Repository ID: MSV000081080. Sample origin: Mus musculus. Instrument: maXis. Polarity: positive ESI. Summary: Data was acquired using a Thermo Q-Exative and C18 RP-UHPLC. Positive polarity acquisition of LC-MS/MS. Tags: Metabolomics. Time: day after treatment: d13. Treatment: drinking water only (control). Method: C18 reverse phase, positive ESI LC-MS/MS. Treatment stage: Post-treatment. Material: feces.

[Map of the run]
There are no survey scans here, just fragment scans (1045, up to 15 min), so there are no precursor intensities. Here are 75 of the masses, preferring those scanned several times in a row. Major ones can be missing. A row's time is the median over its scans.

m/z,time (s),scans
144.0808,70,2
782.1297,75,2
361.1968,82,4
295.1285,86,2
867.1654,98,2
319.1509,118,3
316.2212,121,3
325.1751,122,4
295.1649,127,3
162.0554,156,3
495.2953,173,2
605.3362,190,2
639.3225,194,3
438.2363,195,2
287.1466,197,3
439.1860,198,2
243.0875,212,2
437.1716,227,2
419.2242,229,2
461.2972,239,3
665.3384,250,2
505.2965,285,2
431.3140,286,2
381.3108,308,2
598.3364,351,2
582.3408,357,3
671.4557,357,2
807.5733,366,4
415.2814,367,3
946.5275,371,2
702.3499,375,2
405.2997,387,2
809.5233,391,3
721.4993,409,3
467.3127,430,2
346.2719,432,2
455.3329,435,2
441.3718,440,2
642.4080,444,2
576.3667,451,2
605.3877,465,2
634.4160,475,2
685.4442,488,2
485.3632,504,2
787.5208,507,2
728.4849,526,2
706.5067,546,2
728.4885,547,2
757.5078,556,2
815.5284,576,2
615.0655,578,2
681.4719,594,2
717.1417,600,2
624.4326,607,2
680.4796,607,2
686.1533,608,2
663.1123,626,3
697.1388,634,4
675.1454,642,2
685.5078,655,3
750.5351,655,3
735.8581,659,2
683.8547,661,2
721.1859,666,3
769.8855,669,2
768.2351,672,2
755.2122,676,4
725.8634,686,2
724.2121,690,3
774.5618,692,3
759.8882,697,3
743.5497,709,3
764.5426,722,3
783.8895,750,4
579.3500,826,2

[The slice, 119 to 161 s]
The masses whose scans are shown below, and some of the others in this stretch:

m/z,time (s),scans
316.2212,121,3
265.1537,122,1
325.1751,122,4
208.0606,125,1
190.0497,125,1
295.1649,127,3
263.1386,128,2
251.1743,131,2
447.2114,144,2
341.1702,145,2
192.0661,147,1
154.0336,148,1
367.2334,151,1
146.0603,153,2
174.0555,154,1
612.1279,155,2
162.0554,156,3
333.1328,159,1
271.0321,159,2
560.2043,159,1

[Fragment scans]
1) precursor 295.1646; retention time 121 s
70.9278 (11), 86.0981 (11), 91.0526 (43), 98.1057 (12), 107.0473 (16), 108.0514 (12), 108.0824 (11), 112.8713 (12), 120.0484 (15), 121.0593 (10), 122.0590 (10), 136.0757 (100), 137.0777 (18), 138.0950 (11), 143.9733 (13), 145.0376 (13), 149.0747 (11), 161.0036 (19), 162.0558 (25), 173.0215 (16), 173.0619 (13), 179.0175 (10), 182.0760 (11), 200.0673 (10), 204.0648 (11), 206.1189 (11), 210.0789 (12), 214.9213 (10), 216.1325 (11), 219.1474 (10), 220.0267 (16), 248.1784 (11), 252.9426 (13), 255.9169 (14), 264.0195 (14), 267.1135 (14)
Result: Ion C15H23N2O4+, likely [M+H]+ of C15H22N2O4; structure open. Much of the strong signal is not assigned to this ion.

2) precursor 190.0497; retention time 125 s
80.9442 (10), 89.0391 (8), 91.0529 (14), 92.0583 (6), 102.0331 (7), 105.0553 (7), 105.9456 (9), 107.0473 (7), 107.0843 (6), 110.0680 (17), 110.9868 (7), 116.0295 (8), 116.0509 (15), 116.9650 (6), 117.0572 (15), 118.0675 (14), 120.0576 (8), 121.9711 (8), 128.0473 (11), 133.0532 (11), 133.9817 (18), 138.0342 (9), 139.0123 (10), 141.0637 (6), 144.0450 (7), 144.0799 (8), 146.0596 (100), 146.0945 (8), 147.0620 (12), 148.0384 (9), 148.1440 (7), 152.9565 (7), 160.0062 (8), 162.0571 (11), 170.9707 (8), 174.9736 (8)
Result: Ion C10H8NO3+, likely [M+H]+ of C10H7NO3; structure open.

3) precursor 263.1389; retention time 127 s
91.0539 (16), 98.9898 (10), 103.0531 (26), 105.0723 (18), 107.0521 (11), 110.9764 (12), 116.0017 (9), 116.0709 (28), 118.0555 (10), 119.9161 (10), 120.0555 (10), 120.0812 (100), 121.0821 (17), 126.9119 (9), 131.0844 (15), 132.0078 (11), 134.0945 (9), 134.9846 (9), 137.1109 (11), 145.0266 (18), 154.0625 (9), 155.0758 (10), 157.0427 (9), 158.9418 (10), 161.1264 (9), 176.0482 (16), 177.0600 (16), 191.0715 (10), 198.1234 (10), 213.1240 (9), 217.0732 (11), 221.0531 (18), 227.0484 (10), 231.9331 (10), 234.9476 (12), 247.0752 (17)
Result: Ion C14H19N2O3+, likely [M+H]+ of C14H18N2O3; structure open.

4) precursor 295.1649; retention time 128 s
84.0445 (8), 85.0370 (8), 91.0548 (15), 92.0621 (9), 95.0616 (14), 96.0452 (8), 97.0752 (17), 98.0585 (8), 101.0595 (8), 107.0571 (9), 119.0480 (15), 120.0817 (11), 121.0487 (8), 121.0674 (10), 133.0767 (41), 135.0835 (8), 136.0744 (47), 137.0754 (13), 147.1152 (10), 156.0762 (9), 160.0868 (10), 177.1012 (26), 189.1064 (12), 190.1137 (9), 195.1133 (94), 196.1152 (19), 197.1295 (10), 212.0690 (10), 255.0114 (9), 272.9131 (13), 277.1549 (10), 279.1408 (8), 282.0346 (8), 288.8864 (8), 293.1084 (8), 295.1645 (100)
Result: Ion C15H23N2O4+, likely [M+H]+ of C15H22N2O4; structure open. Confidence 0.86.
Peaks:
  84.0445 = C4H6NO+
  91.0548 = C7H7+
  96.0452 = C5H6NO+ (C10H17NO3 lost)
  97.0752 = C5H9N2+ (C10H14O4 lost)
  101.0595 = C5H9O2+ (C10H14N2O2 lost)
  120.0817 = C8H10N+ (C7H13NO4 lost)
  121.0487 = C4H9O4+ (C11H14N2 lost)
  133.0767 = C8H9N2+ (C7H14O4 lost)
  177.1012 = C10H13N2O+ (C5H10O3 lost)
  195.1133 = C10H15N2O2+ (C5H8O2 lost)
  277.1549 = C15H21N2O3+ (H2O lost)
  295.1645 = C15H23N2O4+ precursor

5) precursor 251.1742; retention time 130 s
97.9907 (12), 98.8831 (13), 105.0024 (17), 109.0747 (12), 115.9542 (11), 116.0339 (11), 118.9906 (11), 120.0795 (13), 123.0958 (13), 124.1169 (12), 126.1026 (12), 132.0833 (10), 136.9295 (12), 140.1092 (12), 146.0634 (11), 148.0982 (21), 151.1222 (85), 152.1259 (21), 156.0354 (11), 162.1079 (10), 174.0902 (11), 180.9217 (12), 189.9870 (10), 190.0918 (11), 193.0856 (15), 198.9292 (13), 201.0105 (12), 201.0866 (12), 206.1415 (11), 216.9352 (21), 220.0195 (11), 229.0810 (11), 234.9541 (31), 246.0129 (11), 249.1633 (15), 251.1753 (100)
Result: Small ions: 151.1222 C9H15N2+.

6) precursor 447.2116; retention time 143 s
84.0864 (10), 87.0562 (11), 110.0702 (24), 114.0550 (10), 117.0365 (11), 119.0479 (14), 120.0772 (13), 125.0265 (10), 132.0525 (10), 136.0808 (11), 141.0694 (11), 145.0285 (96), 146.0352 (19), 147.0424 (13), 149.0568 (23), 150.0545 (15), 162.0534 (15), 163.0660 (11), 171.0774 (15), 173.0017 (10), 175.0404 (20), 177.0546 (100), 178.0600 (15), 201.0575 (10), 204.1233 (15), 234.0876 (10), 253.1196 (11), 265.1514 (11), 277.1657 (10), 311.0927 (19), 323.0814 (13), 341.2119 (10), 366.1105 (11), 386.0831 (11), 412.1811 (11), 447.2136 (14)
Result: Small ions: 141.0694 C11H9+, 114.0550 C5H8NO2+.

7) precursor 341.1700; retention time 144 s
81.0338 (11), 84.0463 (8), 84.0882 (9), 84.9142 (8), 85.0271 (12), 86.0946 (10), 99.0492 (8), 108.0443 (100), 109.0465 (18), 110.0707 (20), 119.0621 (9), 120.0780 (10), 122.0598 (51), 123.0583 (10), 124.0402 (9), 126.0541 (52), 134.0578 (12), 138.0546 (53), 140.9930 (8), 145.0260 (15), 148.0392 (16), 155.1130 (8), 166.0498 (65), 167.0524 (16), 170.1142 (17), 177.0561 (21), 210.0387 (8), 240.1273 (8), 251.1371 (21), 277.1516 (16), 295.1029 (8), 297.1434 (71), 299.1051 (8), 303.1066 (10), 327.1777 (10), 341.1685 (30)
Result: Small ions: 110.0707 C5H8N3+, 81.0338 C5H5O+. Commonly read as 110.0707 (histidine immonium), though other structures fit.

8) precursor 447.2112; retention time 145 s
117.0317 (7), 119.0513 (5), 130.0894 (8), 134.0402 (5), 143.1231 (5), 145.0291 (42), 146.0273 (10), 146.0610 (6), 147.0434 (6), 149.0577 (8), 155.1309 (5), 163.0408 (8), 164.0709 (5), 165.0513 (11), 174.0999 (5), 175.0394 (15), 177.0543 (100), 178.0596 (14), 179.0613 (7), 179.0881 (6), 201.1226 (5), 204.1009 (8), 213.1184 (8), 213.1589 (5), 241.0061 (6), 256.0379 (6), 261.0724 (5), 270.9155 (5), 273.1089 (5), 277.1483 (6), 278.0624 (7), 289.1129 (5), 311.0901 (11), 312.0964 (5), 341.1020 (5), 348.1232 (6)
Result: Ion formula probably C23H31N2O7+. Confidence 0.54.
Peaks:
  145.0291 = C9H5O2+
  147.0434 = C9H7O2+
  164.0709 = C9H10NO2+
  165.0513 = C4H9N2O5+
  175.0394 = C10H7O3+
  177.0543 = C10H9O3+
  201.1226 = C9H17N2O3+
  204.1009 = C12H14NO2+
  213.1589 = C11H21N2O2+
  261.0724 = C9H13N2O7+ (C14H18 lost)
  273.1089 = C11H17N2O6+ (C12H14O lost)
  348.1232 = C21H18NO4+

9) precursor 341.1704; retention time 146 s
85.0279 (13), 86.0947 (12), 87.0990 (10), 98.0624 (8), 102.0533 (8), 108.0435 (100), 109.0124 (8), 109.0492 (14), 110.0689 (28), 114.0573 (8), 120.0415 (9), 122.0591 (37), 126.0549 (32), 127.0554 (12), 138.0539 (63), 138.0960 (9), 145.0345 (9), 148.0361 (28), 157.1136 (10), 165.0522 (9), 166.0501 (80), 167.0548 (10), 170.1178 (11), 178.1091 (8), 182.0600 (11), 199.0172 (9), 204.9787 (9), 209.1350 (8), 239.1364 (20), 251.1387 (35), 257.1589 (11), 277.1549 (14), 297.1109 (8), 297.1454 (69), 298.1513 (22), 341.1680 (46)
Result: Ion formula probably C16H25N2O6+. Confidence 0.54.
Structure candidates, most likely first:
  COC1OC2COC(c3ccccc3)OC2C(O)C1NC(C)=O as [M+NH4]+ (0.10)
  CCOc1ccc(NC2OC(CO)C(O)C(O)C2NC(C)=O)cc1 as [M+H]+ (0.03)
  other (0.87)
Peaks:
  85.0279 = C4H5O2+
  108.0435 = C6H6NO+
  109.0124 = C2H5O5+
  122.0591 = C7H8NO+
  126.0549 = C6H8NO2+
  138.0539 = C7H8NO2+
  166.0501 = C8H8NO3+ (C8H17NO3 lost)
  170.1178 = C9H16NO2+ (C7H9NO4 lost)
  182.0600 = C12H8NO+
  251.1387 = C13H19N2O3+ (C3H6O3 lost)
  277.1549 = C15H21N2O3+ (CH2O2 + H2O lost)
  297.1454 = C14H21N2O5+ (C2H4O lost)
  341.1680 = C16H25N2O6+ precursor

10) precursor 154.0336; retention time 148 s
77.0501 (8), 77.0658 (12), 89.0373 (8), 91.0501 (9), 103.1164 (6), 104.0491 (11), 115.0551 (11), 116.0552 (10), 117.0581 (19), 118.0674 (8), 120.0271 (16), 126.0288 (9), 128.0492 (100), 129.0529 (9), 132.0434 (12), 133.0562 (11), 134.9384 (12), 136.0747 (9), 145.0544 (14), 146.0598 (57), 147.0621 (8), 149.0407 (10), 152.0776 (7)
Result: Small ions: 104.0491 C7H6N+.

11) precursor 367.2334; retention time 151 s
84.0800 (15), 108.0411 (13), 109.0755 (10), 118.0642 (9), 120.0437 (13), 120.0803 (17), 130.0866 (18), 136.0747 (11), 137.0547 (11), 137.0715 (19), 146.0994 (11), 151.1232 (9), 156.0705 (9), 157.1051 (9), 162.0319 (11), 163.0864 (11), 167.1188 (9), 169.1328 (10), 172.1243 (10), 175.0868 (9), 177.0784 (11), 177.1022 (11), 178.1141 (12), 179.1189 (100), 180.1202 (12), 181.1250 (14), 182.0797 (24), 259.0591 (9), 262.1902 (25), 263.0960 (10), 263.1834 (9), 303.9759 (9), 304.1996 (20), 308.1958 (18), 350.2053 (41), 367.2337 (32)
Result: Ion formula probably C18H31N4O4+. This scan alone may not settle the call. Confidence 0.81.
Peaks:
  84.0800 = C5H10N+
  109.0755 = C6H9N2+
  118.0642 = C8H8N+
  120.0437 = C7H6NO+
  120.0803 = C8H10N+
  130.0866 = C6H12NO2+
  136.0747 = C8H10NO+
  137.0547 = C3H9N2O4+
  137.0715 = C7H9N2O+
  151.1232 = C9H15N2+
  162.0319 = C9H6O3+•
  163.0864 = C9H11N2O+
  169.1328 = C9H17N2O+ (C9H14N2O3 lost)
  175.0868 = C10H11N2O+ (C8H20N2O3 lost)
  177.0784 = C10H11NO2+•
  177.1022 = C10H13N2O+ (C8H18N2O3 lost)
  182.0797 = C7H10N4O2+•
  262.1902 = C15H24N3O+ (C3H7NO3 lost)
  308.1958 = C16H26N3O3+ (C2H5NO lost)
  350.2053 = C18H28N3O4+ (NH3 lost)
  367.2337 = C18H31N4O4+ precursor

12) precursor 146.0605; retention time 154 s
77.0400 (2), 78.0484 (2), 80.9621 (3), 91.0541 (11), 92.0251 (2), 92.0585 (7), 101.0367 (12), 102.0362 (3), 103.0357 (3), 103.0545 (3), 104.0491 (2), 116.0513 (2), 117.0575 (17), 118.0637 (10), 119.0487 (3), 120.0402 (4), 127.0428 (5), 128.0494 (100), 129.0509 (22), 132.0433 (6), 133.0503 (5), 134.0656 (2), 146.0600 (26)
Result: Composition C9H8NO+; not identified further. This scan alone may not settle the call. Confidence 0.98.
Peaks:
  91.0541 = C7H7+ (C2HNO lost)
  117.0575 = C8H7N+•
  128.0494 = C9H6N+ (H2O lost)
  146.0600 = C9H8NO+ precursor

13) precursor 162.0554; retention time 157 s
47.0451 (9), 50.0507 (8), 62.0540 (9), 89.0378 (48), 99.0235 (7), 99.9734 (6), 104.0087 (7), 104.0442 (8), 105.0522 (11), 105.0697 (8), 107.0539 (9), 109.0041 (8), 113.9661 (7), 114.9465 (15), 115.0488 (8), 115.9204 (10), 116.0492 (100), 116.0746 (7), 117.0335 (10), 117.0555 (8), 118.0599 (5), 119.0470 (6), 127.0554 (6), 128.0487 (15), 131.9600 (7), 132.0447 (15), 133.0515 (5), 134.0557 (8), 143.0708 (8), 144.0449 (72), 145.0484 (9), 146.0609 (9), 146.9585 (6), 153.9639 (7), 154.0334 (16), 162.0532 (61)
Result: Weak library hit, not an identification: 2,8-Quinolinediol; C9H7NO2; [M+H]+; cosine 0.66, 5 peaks. Tentative formulas, best first: C9H8NO2+, score 0.92. The first would be C9H7NO2 as [M+H]+. Under C9H8NO2+: fragment formulas: 144.0449 C9H6NO+, 132.0447 C8H6NO+, 117.0335 C8H5O+, 116.0492 C8H6N+, 89.0378 C7H5+. Neutral losses: H2O to 144.0449, CH2O to 132.0447, CH3NO to 117.0335, CH2O2 to 116.0492.

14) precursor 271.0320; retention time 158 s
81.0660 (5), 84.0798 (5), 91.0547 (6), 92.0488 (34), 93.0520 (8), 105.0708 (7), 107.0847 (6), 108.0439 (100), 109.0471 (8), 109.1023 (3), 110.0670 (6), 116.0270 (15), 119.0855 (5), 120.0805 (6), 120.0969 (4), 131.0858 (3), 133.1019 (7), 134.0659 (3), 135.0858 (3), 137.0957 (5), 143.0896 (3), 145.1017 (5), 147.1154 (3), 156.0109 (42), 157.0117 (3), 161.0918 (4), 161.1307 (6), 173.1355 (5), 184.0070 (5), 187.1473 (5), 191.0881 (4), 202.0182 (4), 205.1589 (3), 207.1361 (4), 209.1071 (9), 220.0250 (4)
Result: Likely sulfamethizole, Cc1nnc(NS(=O)(=O)c2ccc(N)cc2)s1 (C9H10N4O2S2, [M+H]+). Confidence 0.79. Likely class: Benzene and substituted derivatives.
Structure candidates for C9H10N4O2S2 [M+H]+, most likely first:
  sulfamethizole, Cc1nnc(NS(=O)(=O)c2ccc(N)cc2)s1 (0.79)
  Cc1nsc(NS(=O)(=O)c2ccc(N)cc2)n1 (0.03)
  other (0.18)
Peaks:
  91.0547 = C7H7+ (C2H4N4O2S2 lost)
  92.0488 = C6H6N+ (piece *c1ccc(N)cc1)
  108.0439 = C6H6NO+ (C3H5N3OS2 lost)
  116.0270 = C3H6N3S+ (C6H5NO2S lost)
  120.0805 = C8H10N+ (CHN3O2S2 lost)
  156.0109 = C6H6NO2S+ (piece *S(=O)(=O)c1ccc(N)cc1)

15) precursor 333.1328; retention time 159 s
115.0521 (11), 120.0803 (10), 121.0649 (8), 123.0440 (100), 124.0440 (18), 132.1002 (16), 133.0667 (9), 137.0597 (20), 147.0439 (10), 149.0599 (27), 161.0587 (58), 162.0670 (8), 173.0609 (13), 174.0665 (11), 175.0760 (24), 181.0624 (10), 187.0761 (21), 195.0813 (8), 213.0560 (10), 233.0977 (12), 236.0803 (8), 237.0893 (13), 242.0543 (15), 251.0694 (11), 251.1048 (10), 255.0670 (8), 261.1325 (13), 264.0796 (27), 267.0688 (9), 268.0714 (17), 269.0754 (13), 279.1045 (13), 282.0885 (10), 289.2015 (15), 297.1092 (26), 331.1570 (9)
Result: Ion formula probably C18H21O6+. Confidence 0.69.
Peaks:
  121.0649 = C8H9O+
  123.0440 = C7H7O2+
  137.0597 = C8H9O2+ (C10H12O4 lost)
  147.0439 = C9H7O2+ (C9H14O4 lost)
  149.0599 = C9H9O2+ (C9H12O4 lost)
  161.0587 = C10H9O2+ (C8H12O4 lost)
  174.0665 = C11H10O2+•
  175.0760 = C11H11O2+ (C7H10O4 lost)
  187.0761 = C12H11O2+ (C6H10O4 lost)
  195.0813 = C14H11O+ (C4H10O5 lost)
  251.0694 = C16H11O3+
  268.0714 = C16H12O4+•

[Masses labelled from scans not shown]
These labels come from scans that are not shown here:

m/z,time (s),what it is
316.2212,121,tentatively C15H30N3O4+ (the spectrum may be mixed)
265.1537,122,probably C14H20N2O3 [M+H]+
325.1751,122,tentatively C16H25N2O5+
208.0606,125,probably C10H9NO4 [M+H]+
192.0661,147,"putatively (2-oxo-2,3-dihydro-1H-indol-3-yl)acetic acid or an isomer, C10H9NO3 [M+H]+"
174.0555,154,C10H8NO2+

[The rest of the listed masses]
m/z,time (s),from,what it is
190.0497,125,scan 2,probably C10H7NO3 [M+H]+
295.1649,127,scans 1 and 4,probably C15H22N2O4 [M+H]+ (the spectrum may be mixed)
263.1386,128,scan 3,probably C14H18N2O3 [M+H]+
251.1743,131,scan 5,unknown
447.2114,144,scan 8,tentatively C23H31N2O7+
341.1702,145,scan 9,tentatively C16H25N2O6+
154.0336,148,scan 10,unknown
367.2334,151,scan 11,tentatively C18H31N4O4+
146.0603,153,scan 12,probably C9H8NO+
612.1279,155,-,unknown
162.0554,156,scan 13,unknown
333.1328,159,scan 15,tentatively C18H21O6+
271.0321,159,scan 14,"likely sulfamethizole, C9H10N4O2S2 [M+H]+, often an added standard"
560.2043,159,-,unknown